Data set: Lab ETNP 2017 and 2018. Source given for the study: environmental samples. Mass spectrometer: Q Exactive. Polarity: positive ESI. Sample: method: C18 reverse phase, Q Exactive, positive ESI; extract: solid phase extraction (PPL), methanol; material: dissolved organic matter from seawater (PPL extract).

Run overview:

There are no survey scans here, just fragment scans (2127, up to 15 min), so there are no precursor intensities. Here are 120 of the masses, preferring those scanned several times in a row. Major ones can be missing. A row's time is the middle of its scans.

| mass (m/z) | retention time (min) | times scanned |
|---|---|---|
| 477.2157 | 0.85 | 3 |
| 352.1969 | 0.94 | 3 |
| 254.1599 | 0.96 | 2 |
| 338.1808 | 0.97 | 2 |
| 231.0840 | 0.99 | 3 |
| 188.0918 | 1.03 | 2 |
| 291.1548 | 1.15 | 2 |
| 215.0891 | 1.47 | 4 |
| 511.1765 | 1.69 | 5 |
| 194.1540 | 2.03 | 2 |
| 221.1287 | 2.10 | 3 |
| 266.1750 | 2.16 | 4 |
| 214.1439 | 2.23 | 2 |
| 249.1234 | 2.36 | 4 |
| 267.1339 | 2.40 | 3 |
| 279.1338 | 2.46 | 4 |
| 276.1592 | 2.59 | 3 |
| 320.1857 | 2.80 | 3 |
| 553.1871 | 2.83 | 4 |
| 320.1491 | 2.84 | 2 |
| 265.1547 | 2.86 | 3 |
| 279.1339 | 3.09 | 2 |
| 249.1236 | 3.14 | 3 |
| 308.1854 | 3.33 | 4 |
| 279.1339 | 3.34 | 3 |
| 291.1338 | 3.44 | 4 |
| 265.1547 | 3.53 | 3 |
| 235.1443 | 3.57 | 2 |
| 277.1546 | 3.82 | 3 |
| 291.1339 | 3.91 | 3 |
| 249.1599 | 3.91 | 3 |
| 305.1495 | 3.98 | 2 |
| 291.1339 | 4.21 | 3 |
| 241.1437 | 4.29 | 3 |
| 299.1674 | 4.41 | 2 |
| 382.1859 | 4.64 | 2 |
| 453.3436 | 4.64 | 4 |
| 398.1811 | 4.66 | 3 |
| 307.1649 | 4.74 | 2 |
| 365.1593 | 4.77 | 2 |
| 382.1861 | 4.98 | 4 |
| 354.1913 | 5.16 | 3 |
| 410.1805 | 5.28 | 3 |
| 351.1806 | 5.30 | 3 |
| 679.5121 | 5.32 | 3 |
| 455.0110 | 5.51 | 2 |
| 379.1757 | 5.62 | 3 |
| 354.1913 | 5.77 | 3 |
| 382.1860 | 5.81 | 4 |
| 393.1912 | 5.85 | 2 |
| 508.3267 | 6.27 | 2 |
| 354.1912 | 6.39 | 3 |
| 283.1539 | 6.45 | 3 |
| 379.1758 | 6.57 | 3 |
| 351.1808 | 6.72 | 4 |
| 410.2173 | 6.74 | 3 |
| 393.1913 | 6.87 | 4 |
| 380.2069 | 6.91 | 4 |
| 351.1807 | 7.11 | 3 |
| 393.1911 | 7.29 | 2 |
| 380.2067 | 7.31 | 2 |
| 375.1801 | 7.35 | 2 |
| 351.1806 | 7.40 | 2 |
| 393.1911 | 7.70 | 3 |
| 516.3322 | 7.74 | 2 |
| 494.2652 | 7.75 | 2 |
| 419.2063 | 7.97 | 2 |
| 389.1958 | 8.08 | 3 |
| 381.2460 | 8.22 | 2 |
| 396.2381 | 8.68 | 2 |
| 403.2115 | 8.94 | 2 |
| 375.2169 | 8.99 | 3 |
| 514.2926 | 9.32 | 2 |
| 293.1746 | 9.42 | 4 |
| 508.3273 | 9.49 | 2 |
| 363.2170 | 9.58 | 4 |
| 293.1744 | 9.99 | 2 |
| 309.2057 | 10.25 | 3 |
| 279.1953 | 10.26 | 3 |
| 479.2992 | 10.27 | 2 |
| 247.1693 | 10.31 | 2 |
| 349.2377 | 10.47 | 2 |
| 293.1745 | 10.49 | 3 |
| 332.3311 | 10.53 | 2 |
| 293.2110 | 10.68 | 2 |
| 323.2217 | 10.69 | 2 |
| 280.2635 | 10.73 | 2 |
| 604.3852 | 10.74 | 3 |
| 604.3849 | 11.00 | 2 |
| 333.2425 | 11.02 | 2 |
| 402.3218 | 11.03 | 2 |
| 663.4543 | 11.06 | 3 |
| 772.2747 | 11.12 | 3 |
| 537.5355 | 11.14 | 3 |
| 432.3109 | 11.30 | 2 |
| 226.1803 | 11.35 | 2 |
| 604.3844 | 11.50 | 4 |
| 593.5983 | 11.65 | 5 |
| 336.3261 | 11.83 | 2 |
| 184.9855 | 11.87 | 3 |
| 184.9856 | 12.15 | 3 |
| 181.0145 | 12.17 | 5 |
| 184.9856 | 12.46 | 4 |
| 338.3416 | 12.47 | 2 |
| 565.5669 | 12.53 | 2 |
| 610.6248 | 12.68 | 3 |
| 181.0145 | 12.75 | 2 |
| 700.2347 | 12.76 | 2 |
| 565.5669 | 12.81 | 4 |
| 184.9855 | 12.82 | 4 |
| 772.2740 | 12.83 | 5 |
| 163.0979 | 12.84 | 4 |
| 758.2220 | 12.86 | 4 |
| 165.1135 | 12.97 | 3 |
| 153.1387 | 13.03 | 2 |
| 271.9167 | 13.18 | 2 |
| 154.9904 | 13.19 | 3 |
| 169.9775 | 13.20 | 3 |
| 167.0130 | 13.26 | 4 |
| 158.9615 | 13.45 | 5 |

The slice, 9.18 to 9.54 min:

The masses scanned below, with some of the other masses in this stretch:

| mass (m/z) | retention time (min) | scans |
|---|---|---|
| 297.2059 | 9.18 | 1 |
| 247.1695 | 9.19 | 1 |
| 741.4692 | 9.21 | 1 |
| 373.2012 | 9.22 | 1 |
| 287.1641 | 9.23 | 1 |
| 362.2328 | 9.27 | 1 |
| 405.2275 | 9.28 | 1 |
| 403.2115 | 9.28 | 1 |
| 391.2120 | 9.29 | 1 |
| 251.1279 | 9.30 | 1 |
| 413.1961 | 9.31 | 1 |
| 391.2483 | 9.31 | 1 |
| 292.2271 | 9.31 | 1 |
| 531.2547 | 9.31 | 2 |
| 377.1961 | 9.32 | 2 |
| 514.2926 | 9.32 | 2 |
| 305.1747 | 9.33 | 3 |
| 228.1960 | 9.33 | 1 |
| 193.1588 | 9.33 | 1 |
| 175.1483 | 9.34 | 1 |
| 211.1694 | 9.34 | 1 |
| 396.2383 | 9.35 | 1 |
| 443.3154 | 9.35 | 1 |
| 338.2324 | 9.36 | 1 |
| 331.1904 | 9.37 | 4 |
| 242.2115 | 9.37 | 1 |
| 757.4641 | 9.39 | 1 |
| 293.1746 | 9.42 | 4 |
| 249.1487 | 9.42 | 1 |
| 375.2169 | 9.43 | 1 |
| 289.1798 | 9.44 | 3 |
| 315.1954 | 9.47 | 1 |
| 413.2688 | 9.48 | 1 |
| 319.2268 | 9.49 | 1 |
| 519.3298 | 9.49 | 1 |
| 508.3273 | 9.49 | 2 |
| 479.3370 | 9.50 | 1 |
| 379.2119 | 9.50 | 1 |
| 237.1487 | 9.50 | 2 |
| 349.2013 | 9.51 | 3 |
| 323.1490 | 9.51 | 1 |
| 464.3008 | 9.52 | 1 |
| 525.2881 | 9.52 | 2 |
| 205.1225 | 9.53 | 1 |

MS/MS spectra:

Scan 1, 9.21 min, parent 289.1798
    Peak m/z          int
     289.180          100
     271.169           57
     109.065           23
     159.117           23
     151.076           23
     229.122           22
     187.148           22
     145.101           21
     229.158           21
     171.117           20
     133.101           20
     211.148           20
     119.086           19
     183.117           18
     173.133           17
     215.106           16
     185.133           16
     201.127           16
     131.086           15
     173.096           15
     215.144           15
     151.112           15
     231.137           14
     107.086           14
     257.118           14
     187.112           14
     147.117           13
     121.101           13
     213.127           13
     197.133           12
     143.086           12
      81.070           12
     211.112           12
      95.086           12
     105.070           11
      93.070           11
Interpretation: Composition C18H25O3+; not identified further.
Peak assignments:
289.180 = C18H25O3+ (precursor)
271.169 = C18H23O2+ (H2O lost)
231.137 = C15H19O2+ (C3H6O lost)
229.158 = C16H21O+ (C2H4O2 lost)
229.122 = C15H17O2+ (C3H8O lost)
215.144 = C15H19O+ (C3H6O2 lost)
215.106 = C14H15O2+ (C4H10O lost)
213.127 = C15H17O+ (C3H8O2 lost)
211.148 = C16H19+ (C2H6O3 lost)
211.112 = C15H15O+
201.127 = C14H17O+ (C4H8O2 lost)
197.133 = C15H17+ (C3H8O3 lost)
187.148 = C14H19+
187.112 = C13H15O+
185.133 = C14H17+
183.117 = C14H15+
173.133 = C13H17+
173.096 = C12H13O+
171.117 = C13H15+
159.117 = C12H15+
151.112 = C10H15O+
151.076 = C9H11O2+
147.117 = C11H15+
143.086 = C11H11+
131.086 = C10H11+
119.086 = C9H11+
109.065 = C7H9O+
107.086 = C8H11+
105.070 = C8H9+
95.086 = C7H11+
93.070 = C7H9+
81.070 = C6H9+

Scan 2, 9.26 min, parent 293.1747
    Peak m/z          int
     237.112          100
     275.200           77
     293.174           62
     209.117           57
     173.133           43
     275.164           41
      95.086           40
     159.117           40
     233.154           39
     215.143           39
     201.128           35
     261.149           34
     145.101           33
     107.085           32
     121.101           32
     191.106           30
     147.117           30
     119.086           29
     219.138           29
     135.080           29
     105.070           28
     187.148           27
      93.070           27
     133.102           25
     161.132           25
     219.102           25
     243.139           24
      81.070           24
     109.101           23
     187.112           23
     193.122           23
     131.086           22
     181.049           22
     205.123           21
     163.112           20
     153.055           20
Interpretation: Composition C17H25O4+; not identified further.
Peak assignments:
293.174 = C17H25O4+ (precursor)
275.164 = C17H23O3+ (H2O lost)
261.149 = C16H21O3+ (CH4O lost)
237.112 = C13H17O4+ (C4H8 lost)
233.154 = C15H21O2+ (C2H4O2 lost)
219.138 = C14H19O2+ (C3H6O2 lost)
219.102 = C13H15O3+ (C4H10O lost)
215.143 = C15H19O+ (C2H6O3 lost)
209.117 = C12H17O3+ (C5H8O lost)
205.123 = C13H17O2+ (C4H8O2 lost)
201.128 = C14H17O+ (C3H8O3 lost)
193.122 = C12H17O2+
191.106 = C12H15O2+
187.148 = C14H19+
187.112 = C13H15O+
181.049 = C9H9O4+
173.133 = C13H17+
163.112 = C11H15O+
161.132 = C12H17+
159.117 = C12H15+
153.055 = C8H9O3+
147.117 = C11H15+
131.086 = C10H11+
119.086 = C9H11+
109.101 = C8H13+
107.085 = C8H11+
105.070 = C8H9+
95.086 = C7H11+
93.070 = C7H9+
81.070 = C6H9+

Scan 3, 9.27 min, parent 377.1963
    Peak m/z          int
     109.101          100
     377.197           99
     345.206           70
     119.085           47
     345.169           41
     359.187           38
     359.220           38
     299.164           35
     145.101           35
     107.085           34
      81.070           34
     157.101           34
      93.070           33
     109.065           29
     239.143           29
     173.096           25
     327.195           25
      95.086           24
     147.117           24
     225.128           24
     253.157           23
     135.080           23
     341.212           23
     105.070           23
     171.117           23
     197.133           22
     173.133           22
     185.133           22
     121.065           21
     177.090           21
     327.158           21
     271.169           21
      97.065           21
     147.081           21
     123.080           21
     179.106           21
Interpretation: Composition C21H29O6+; not identified further.
Peak assignments:
377.197 = C21H29O6+ (precursor)
345.169 = C20H25O5+ (CH4O lost)
327.158 = C20H23O4+
299.164 = C19H23O3+ (C2H6O3 lost)
271.169 = C18H23O2+
239.143 = C17H19O+
225.128 = C16H17O+
197.133 = C15H17+
185.133 = C14H17+
179.106 = C11H15O2+
177.090 = C11H13O2+
173.133 = C13H17+
173.096 = C12H13O+
171.117 = C13H15+
157.101 = C12H13+
147.117 = C11H15+
147.081 = C10H11O+
123.080 = C8H11O+
121.065 = C8H9O+
119.085 = C9H11+
109.101 = C8H13+
109.065 = C7H9O+
107.085 = C8H11+
105.070 = C8H9+
97.065 = C6H9O+
95.086 = C7H11+
93.070 = C7H9+
81.070 = C6H9+

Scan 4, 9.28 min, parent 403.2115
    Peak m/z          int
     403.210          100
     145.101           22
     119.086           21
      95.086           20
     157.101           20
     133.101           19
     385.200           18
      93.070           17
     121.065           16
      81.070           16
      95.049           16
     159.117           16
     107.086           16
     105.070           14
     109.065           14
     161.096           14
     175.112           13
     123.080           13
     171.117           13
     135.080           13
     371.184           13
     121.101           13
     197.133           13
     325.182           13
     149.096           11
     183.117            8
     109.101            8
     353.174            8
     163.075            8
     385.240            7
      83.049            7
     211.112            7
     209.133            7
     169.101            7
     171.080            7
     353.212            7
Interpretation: Composition C23H31O6+; not identified further.
Peak assignments:
403.210 = C23H31O6+ (precursor)
385.200 = C23H29O5+ (H2O lost)
371.184 = C22H27O5+ (CH4O lost)
353.174 = C22H25O4+
211.112 = C15H15O+
209.133 = C16H17+
197.133 = C15H17+
183.117 = C14H15+
175.112 = C12H15O+
171.117 = C13H15+
171.080 = C12H11O+
169.101 = C13H13+
163.075 = C10H11O2+
161.096 = C11H13O+
159.117 = C12H15+
157.101 = C12H13+
149.096 = C10H13O+
123.080 = C8H11O+
121.065 = C8H9O+
119.086 = C9H11+
109.101 = C8H13+
109.065 = C7H9O+
107.086 = C8H11+
105.070 = C8H9+
95.086 = C7H11+
95.049 = C6H7O+
93.070 = C7H9+
83.049 = C5H7O+
81.070 = C6H9+

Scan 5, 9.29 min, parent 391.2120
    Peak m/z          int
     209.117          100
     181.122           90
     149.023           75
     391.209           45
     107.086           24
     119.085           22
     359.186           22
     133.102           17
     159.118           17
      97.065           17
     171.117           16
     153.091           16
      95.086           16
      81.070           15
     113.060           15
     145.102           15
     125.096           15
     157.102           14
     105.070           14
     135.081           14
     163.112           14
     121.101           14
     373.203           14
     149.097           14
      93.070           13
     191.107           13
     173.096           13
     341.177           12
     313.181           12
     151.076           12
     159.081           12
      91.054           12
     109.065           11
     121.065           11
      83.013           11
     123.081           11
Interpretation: Composition C22H31O6+; not identified further.
Peak assignments:
391.209 = C22H31O6+ (precursor)
359.186 = C21H27O5+ (CH4O lost)
313.181 = C20H25O3+ (C2H6O3 lost)
209.117 = C12H17O3+
191.107 = C12H15O2+
181.122 = C11H17O2+
173.096 = C12H13O+
171.117 = C13H15+
163.112 = C11H15O+
159.118 = C12H15+
159.081 = C11H11O+
157.102 = C12H13+
153.091 = C9H13O2+
151.076 = C9H11O2+
149.097 = C10H13O+
149.023 = C8H5O3+
125.096 = C8H13O+
123.081 = C8H11O+
121.065 = C8H9O+
119.085 = C9H11+
113.060 = C6H9O2+
109.065 = C7H9O+
107.086 = C8H11+
105.070 = C8H9+
97.065 = C6H9O+
95.086 = C7H11+
93.070 = C7H9+
91.054 = C7H7+
83.013 = C4H3O2+
81.070 = C6H9+

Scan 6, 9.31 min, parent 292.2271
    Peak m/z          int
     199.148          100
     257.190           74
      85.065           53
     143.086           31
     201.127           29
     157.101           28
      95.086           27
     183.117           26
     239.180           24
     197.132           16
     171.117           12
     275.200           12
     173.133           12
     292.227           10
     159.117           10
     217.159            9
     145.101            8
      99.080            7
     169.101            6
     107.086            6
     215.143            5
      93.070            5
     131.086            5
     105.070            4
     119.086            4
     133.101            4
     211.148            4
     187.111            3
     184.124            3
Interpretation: Ion C18H30NO2+, likely [M+NH4]+ of C18H26O2; structure open.
Peak assignments:
292.227 = C18H30NO2+ (precursor)
275.200 = C18H27O2+ (NH3 lost)
257.190 = C18H25O+ (H2O + NH3 lost)
239.180 = C18H23+ (2 H2O + NH3 lost)
217.159 = C15H21O+ (C3H9NO lost)
215.143 = C15H19O+
199.148 = C15H19+
197.132 = C15H17+
173.133 = C13H17+
159.117 = C12H15+
157.101 = C12H13+
143.086 = C11H11+
131.086 = C10H11+
107.086 = C8H11+
99.080 = C6H11O+
95.086 = C7H11+
93.070 = C7H9+
85.065 = C5H9O+

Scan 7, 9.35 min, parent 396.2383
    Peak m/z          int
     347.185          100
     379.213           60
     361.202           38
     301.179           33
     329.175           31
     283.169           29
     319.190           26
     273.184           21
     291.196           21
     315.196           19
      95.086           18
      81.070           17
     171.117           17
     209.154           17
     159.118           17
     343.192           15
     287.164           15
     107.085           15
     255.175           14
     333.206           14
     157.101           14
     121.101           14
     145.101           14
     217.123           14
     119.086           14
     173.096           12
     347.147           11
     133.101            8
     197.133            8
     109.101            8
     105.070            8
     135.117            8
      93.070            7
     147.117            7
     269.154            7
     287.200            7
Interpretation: Ion C21H34NO6+, likely [M+NH4]+ of C21H30O6; structure open.
Peak assignments:
347.185 = C20H27O5+
333.206 = C20H29O4+ (CH5NO2 lost)
329.175 = C20H25O4+
319.190 = C19H27O4+ (C2H7NO2 lost)
315.196 = C20H27O3+
301.179 = C19H25O3+
291.196 = C18H27O3+
287.200 = C19H27O2+
287.164 = C18H23O3+
283.169 = C19H23O2+
273.184 = C18H25O2+
269.154 = C18H21O2+
255.175 = C18H23O+
217.123 = C14H17O2+
209.154 = C13H21O2+
197.133 = C15H17+
173.096 = C12H13O+
171.117 = C13H15+
159.118 = C12H15+
157.101 = C12H13+
147.117 = C11H15+
135.117 = C10H15+
119.086 = C9H11+
109.101 = C8H13+
107.085 = C8H11+
105.070 = C8H9+
95.086 = C7H11+
93.070 = C7H9+
81.070 = C6H9+

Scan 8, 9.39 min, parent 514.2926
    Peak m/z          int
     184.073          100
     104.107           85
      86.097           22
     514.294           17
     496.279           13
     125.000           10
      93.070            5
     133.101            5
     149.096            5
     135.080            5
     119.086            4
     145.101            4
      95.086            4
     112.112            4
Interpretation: Lipid: LPC 18:5 (C26H44NO7P, [M+H]+).
Peak assignments:
514.294 = C26H45NO7P+ (precursor)
184.073 = C5H15NO4P+
149.096 = C10H13O+
125.000 = C2H6O4P+
119.086 = C9H11+
104.107 = C5H14NO+
93.070 = C7H9+
86.097 = C5H12N+

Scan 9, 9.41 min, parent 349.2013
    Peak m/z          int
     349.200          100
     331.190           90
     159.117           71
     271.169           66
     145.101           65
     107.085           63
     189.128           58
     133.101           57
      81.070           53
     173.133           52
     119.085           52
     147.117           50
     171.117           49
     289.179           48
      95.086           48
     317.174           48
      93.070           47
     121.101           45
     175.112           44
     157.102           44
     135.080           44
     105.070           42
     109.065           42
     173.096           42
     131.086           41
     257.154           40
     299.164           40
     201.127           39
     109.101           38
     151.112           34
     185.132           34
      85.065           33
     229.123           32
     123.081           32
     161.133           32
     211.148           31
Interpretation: Ion C20H29O5+, likely [M+H]+ of C20H28O5; structure open.
Peak assignments:
349.200 = C20H29O5+ (precursor)
331.190 = C20H27O4+ (H2O lost)
317.174 = C19H25O4+ (CH4O lost)
299.164 = C19H23O3+
289.179 = C18H25O3+ (C2H4O2 lost)
271.169 = C18H23O2+ (C2H6O3 lost)
257.154 = C17H21O2+ (C3H8O3 lost)
229.123 = C15H17O2+
211.148 = C16H19+
201.127 = C14H17O+
189.128 = C13H17O+
185.132 = C14H17+
175.112 = C12H15O+
173.133 = C13H17+
173.096 = C12H13O+
171.117 = C13H15+
161.133 = C12H17+
159.117 = C12H15+
157.102 = C12H13+
151.112 = C10H15O+
147.117 = C11H15+
131.086 = C10H11+
123.081 = C8H11O+
119.085 = C9H11+
109.101 = C8H13+
109.065 = C7H9O+
107.085 = C8H11+
105.070 = C8H9+
95.086 = C7H11+
93.070 = C7H9+
85.065 = C5H9O+
81.070 = C6H9+

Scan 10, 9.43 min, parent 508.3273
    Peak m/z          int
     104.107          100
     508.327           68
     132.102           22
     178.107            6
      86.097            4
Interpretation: Composition C28H46NO7+; not identified further.
Peak assignments:
508.327 = C28H46NO7+ (precursor)
178.107 = C7H16NO4+
132.102 = C6H14NO2+
104.107 = C5H14NO+
86.097 = C5H12N+

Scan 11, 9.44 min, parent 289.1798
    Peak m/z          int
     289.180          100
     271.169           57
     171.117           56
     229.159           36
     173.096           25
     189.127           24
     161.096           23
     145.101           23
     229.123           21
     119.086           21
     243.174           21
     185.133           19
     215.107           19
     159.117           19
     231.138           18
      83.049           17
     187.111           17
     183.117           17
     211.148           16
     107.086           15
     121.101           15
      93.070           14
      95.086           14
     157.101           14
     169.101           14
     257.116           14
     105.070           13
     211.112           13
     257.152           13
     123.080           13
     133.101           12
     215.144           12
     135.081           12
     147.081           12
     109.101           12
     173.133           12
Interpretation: Composition C18H25O3+; not identified further.
Peak assignments:
289.180 = C18H25O3+ (precursor)
271.169 = C18H23O2+ (H2O lost)
243.174 = C17H23O+ (CH2O2 lost)
231.138 = C15H19O2+ (C3H6O lost)
229.159 = C16H21O+ (C2H4O2 lost)
229.123 = C15H17O2+ (C3H8O lost)
215.144 = C15H19O+ (C3H6O2 lost)
215.107 = C14H15O2+ (C4H10O lost)
211.148 = C16H19+ (C2H6O3 lost)
211.112 = C15H15O+
189.127 = C13H17O+
187.111 = C13H15O+
185.133 = C14H17+
183.117 = C14H15+
173.133 = C13H17+
173.096 = C12H13O+
171.117 = C13H15+
169.101 = C13H13+
161.096 = C11H13O+
159.117 = C12H15+
157.101 = C12H13+
147.081 = C10H11O+
123.080 = C8H11O+
119.086 = C9H11+
109.101 = C8H13+
107.086 = C8H11+
105.070 = C8H9+
95.086 = C7H11+
93.070 = C7H9+
83.049 = C5H7O+

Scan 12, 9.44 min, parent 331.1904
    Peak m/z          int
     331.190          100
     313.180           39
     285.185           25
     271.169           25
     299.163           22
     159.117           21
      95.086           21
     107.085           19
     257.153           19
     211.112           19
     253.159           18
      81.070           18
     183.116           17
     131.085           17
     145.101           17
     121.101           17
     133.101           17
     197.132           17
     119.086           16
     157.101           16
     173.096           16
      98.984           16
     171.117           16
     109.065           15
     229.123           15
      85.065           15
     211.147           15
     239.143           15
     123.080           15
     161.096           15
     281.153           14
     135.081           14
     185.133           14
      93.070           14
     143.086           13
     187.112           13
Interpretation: Composition C20H27O4+; not identified further.
Peak assignments:
331.190 = C20H27O4+ (precursor)
313.180 = C20H25O3+ (H2O lost)
299.163 = C19H23O3+ (CH4O lost)
285.185 = C19H25O2+ (CH2O2 lost)
281.153 = C19H21O2+
271.169 = C18H23O2+ (C2H4O2 lost)
257.153 = C17H21O2+ (C3H6O2 lost)
253.159 = C18H21O+ (C2H6O3 lost)
239.143 = C17H19O+ (C3H8O3 lost)
229.123 = C15H17O2+
211.147 = C16H19+
211.112 = C15H15O+
197.132 = C15H17+
187.112 = C13H15O+
185.133 = C14H17+
183.116 = C14H15+
173.096 = C12H13O+
171.117 = C13H15+
161.096 = C11H13O+
159.117 = C12H15+
157.101 = C12H13+
143.086 = C11H11+
131.085 = C10H11+
123.080 = C8H11O+
119.086 = C9H11+
109.065 = C7H9O+
107.085 = C8H11+
95.086 = C7H11+
93.070 = C7H9+
85.065 = C5H9O+
81.070 = C6H9+

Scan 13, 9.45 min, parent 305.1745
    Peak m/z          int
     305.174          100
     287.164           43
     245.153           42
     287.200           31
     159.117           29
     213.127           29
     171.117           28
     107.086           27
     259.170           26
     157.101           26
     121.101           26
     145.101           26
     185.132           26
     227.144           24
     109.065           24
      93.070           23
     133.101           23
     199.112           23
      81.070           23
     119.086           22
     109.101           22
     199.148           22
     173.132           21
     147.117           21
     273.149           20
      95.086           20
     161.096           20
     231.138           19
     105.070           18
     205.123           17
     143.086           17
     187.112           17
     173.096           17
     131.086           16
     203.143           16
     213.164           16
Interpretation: Composition C18H25O4+; not identified further.
Peak assignments:
305.174 = C18H25O4+ (precursor)
287.164 = C18H23O3+ (H2O lost)
273.149 = C17H21O3+ (CH4O lost)
259.170 = C17H23O2+ (CH2O2 lost)
245.153 = C16H21O2+ (C2H4O2 lost)
231.138 = C15H19O2+ (C3H6O2 lost)
213.164 = C16H21+ (C2H4O4 lost)
213.127 = C15H17O+ (C3H8O3 lost)
205.123 = C13H17O2+
203.143 = C14H19O+
199.148 = C15H19+
199.112 = C14H15O+
187.112 = C13H15O+
185.132 = C14H17+
173.132 = C13H17+
173.096 = C12H13O+
171.117 = C13H15+
161.096 = C11H13O+
159.117 = C12H15+
157.101 = C12H13+
147.117 = C11H15+
143.086 = C11H11+
131.086 = C10H11+
119.086 = C9H11+
109.101 = C8H13+
109.065 = C7H9O+
107.086 = C8H11+
105.070 = C8H9+
95.086 = C7H11+
93.070 = C7H9+
81.070 = C6H9+

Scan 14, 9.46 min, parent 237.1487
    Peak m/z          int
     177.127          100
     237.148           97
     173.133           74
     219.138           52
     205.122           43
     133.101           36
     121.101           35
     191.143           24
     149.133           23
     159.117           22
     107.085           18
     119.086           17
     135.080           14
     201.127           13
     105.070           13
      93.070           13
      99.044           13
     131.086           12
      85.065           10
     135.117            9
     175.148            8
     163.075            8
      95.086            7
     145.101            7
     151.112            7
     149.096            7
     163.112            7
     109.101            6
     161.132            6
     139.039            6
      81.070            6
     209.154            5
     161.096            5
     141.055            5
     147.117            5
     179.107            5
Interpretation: Ion C14H21O3+, likely [M+H]+ of C14H20O3; structure open.
Peak assignments:
237.148 = C14H21O3+ (precursor)
219.138 = C14H19O2+ (H2O lost)
209.154 = C13H21O2+ (CO lost)
205.122 = C13H17O2+ (CH4O lost)
201.127 = C14H17O+ (2 H2O lost)
191.143 = C13H19O+ (CH2O2 lost)
179.107 = C11H15O2+ (C3H6O lost)
177.127 = C12H17O+ (C2H4O2 lost)
175.148 = C13H19+ (CH2O3 lost)
173.133 = C13H17+ (CH2O2 + H2O lost)
163.112 = C11H15O+ (C3H6O2 lost)
163.075 = C10H11O2+ (C4H10O lost)
161.132 = C12H17+ (C2H4O3 lost)
161.096 = C11H13O+ (C3H8O2 lost)
159.117 = C12H15+ (C2H6O3 lost)
151.112 = C10H15O+ (C4H6O2 lost)
149.133 = C11H17+ (C3H4O3 lost)
149.096 = C10H13O+ (C4H8O2 lost)
147.117 = C11H15+ (C3H6O3 lost)
141.055 = C7H9O3+ (C7H12 lost)
139.039 = C7H7O3+ (C7H14 lost)
135.117 = C10H15+
131.086 = C10H11+
119.086 = C9H11+
109.101 = C8H13+
107.085 = C8H11+
105.070 = C8H9+
99.044 = C5H7O2+
95.086 = C7H11+
93.070 = C7H9+
85.065 = C5H9O+
81.070 = C6H9+

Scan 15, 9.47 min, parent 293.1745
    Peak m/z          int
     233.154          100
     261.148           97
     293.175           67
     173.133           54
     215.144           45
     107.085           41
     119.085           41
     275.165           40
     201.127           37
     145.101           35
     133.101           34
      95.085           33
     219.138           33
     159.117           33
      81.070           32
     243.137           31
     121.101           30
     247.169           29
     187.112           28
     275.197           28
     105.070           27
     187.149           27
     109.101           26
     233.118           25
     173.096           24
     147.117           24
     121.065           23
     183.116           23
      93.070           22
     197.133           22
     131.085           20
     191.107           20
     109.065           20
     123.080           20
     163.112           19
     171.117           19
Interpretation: Composition C17H25O4+; not identified further.
Peak assignments:
293.175 = C17H25O4+ (precursor)
261.148 = C16H21O3+ (CH4O lost)
247.169 = C16H23O2+ (CH2O2 lost)
243.137 = C16H19O2+
233.154 = C15H21O2+ (C2H4O2 lost)
233.118 = C14H17O3+ (C3H8O lost)
219.138 = C14H19O2+ (C3H6O2 lost)
215.144 = C15H19O+ (C2H6O3 lost)
201.127 = C14H17O+ (C3H8O3 lost)
197.133 = C15H17+
191.107 = C12H15O2+
187.149 = C14H19+
187.112 = C13H15O+
183.116 = C14H15+
173.133 = C13H17+
173.096 = C12H13O+
171.117 = C13H15+
163.112 = C11H15O+
159.117 = C12H15+
147.117 = C11H15+
131.085 = C10H11+
123.080 = C8H11O+
121.065 = C8H9O+
119.085 = C9H11+
109.101 = C8H13+
109.065 = C7H9O+
107.085 = C8H11+
105.070 = C8H9+
95.085 = C7H11+
93.070 = C7H9+
81.070 = C6H9+

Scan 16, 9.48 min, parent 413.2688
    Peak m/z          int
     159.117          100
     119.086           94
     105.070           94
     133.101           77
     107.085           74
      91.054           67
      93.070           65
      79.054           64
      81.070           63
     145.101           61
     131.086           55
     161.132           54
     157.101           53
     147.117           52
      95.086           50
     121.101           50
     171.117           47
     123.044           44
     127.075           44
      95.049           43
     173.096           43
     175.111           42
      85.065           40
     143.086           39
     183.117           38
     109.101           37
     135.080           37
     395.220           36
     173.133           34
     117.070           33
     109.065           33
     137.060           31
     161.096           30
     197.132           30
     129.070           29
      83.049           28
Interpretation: Composition C26H37O4+; not identified further.
Peak assignments:
197.132 = C15H17+
183.117 = C14H15+
175.111 = C12H15O+
173.133 = C13H17+
173.096 = C12H13O+
171.117 = C13H15+
161.132 = C12H17+
161.096 = C11H13O+
159.117 = C12H15+
157.101 = C12H13+
147.117 = C11H15+
143.086 = C11H11+
137.060 = C8H9O2+
131.086 = C10H11+
129.070 = C10H9+
127.075 = C7H11O2+
123.044 = C7H7O2+
119.086 = C9H11+
117.070 = C9H9+
109.101 = C8H13+
109.065 = C7H9O+
107.085 = C8H11+
105.070 = C8H9+
95.086 = C7H11+
95.049 = C6H7O+
93.070 = C7H9+
91.054 = C7H7+
85.065 = C5H9O+
83.049 = C5H7O+
81.070 = C6H9+
79.054 = C6H7+

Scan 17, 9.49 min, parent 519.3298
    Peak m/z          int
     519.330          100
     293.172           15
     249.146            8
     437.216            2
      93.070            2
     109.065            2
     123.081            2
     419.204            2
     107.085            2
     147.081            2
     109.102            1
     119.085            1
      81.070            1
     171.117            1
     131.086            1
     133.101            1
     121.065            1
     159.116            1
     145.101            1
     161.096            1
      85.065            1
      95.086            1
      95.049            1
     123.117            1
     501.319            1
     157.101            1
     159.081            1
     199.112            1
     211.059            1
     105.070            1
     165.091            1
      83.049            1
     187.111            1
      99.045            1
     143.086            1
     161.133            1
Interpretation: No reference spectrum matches. Candidate ion formulas, none certain: C28H48NaO7+ 0.50. Fragments with one fitting formula: 171.117 C13H15+, 131.086 C10H11+, 123.117 C9H15+, 123.081 C8H11O+, 121.065 C8H9O+, 119.085 C9H11+, 109.102 C8H13+, 109.065 C7H9O+, 107.085 C8H11+, 95.086 C7H11+, 95.049 C6H7O+, 93.070 C7H9+, 85.065 C5H9O+, 81.070 C6H9+.

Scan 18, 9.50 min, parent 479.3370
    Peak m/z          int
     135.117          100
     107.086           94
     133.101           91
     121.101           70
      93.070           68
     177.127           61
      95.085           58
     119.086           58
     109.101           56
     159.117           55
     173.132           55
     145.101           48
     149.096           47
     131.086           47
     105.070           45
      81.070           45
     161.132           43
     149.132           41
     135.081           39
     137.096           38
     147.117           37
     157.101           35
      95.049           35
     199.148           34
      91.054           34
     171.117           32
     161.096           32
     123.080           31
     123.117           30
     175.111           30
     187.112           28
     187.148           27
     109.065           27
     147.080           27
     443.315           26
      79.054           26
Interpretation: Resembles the [M+H]+ spectrum of Gymnemagenin (CC1(C)CC2C3=CCC4C5(C)CCC(O)C(C)(CO)C5CCC4(C)C3(C)CC(O)C2(CO)C(O)C1O, m/z 507.3680); the precursor differs by -C2H4. So [M+H]+ of C28H46O6. The scaffold is a hypothesis.
Peak assignments:
199.148 = C15H19+
187.148 = C14H19+
187.112 = C13H15O+
177.127 = C12H17O+
175.111 = C12H15O+
173.132 = C13H17+
171.117 = C13H15+
161.132 = C12H17+
161.096 = C11H13O+
159.117 = C12H15+
157.101 = C12H13+
149.132 = C11H17+
149.096 = C10H13O+
147.117 = C11H15+
135.117 = C10H15+
131.086 = C10H11+
123.117 = C9H15+
119.086 = C9H11+
109.101 = C8H13+
107.086 = C8H11+
105.070 = C8H9+
95.085 = C7H11+
93.070 = C7H9+
91.054 = C7H7+
81.070 = C6H9+
79.054 = C6H7+

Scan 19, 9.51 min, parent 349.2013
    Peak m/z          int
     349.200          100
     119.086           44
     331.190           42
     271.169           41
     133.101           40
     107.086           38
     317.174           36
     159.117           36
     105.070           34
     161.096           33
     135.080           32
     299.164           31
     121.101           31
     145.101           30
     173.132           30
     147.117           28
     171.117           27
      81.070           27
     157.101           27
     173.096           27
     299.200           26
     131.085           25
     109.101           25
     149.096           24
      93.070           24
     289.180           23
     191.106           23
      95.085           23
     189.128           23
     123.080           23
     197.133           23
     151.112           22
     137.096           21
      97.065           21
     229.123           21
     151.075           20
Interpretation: Ion C20H29O5+, likely [M+H]+ of C20H28O5; structure open.
Peak assignments:
349.200 = C20H29O5+ (precursor)
331.190 = C20H27O4+ (H2O lost)
317.174 = C19H25O4+ (CH4O lost)
299.164 = C19H23O3+
289.180 = C18H25O3+ (C2H4O2 lost)
271.169 = C18H23O2+ (C2H6O3 lost)
229.123 = C15H17O2+
197.133 = C15H17+
191.106 = C12H15O2+
189.128 = C13H17O+
173.132 = C13H17+
173.096 = C12H13O+
171.117 = C13H15+
161.096 = C11H13O+
159.117 = C12H15+
157.101 = C12H13+
151.112 = C10H15O+
151.075 = C9H11O2+
149.096 = C10H13O+
147.117 = C11H15+
137.096 = C9H13O+
131.085 = C10H11+
123.080 = C8H11O+
119.086 = C9H11+
109.101 = C8H13+
107.086 = C8H11+
105.070 = C8H9+
97.065 = C6H9O+
95.085 = C7H11+
93.070 = C7H9+
81.070 = C6H9+

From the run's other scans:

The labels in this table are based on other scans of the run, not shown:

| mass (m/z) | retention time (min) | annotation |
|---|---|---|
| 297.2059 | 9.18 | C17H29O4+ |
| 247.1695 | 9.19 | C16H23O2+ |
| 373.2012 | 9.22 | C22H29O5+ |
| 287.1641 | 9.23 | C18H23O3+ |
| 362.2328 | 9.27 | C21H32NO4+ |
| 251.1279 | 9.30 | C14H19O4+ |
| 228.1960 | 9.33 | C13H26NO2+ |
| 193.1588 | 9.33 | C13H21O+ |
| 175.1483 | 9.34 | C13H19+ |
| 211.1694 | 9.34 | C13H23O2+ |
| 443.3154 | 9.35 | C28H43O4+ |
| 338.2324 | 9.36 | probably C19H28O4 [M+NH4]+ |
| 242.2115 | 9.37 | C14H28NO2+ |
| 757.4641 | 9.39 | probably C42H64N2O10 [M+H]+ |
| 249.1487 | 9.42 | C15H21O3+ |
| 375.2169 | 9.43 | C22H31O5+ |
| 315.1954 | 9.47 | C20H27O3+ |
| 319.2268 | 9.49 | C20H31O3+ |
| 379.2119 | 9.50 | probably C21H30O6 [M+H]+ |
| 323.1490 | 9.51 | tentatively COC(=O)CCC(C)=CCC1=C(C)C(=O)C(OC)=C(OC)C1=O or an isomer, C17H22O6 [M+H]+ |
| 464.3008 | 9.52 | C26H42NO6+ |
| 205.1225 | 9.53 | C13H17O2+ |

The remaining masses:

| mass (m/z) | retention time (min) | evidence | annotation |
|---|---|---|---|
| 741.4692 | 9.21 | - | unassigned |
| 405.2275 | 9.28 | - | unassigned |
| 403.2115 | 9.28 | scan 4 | C23H31O6+ |
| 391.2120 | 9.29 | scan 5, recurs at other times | C22H31O6+ (perhaps background, or a peak's tail) |
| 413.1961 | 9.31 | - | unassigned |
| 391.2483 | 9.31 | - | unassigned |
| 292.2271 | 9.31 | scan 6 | probably C18H26O2 [M+NH4]+ |
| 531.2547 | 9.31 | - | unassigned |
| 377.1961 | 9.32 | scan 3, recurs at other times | C21H29O6+ (perhaps background, or a peak's tail) |
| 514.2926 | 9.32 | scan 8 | LPC 18:5, C26H44NO7P [M+H]+ |
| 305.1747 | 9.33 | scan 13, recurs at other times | C18H25O4+ (perhaps background, or a peak's tail) |
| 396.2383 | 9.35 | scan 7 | probably C21H30O6 [M+NH4]+ |
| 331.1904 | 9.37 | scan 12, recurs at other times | C20H27O4+ (perhaps background, or a peak's tail) |
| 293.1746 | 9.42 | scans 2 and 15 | C17H25O4+ |
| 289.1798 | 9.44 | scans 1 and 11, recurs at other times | C18H25O3+ (perhaps background, or a peak's tail) |
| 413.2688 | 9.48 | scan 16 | C26H37O4+ |
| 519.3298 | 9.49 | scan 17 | unassigned |
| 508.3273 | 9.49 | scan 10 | C28H46NO7+ |
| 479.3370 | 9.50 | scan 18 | probably C28H46O6 [M+H]+ |
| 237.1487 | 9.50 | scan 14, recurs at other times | probably C14H20O3 [M+H]+ (perhaps background, or a peak's tail) |
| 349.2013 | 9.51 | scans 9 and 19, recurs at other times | probably C20H28O5 [M+H]+ (perhaps background, or a peak's tail) |
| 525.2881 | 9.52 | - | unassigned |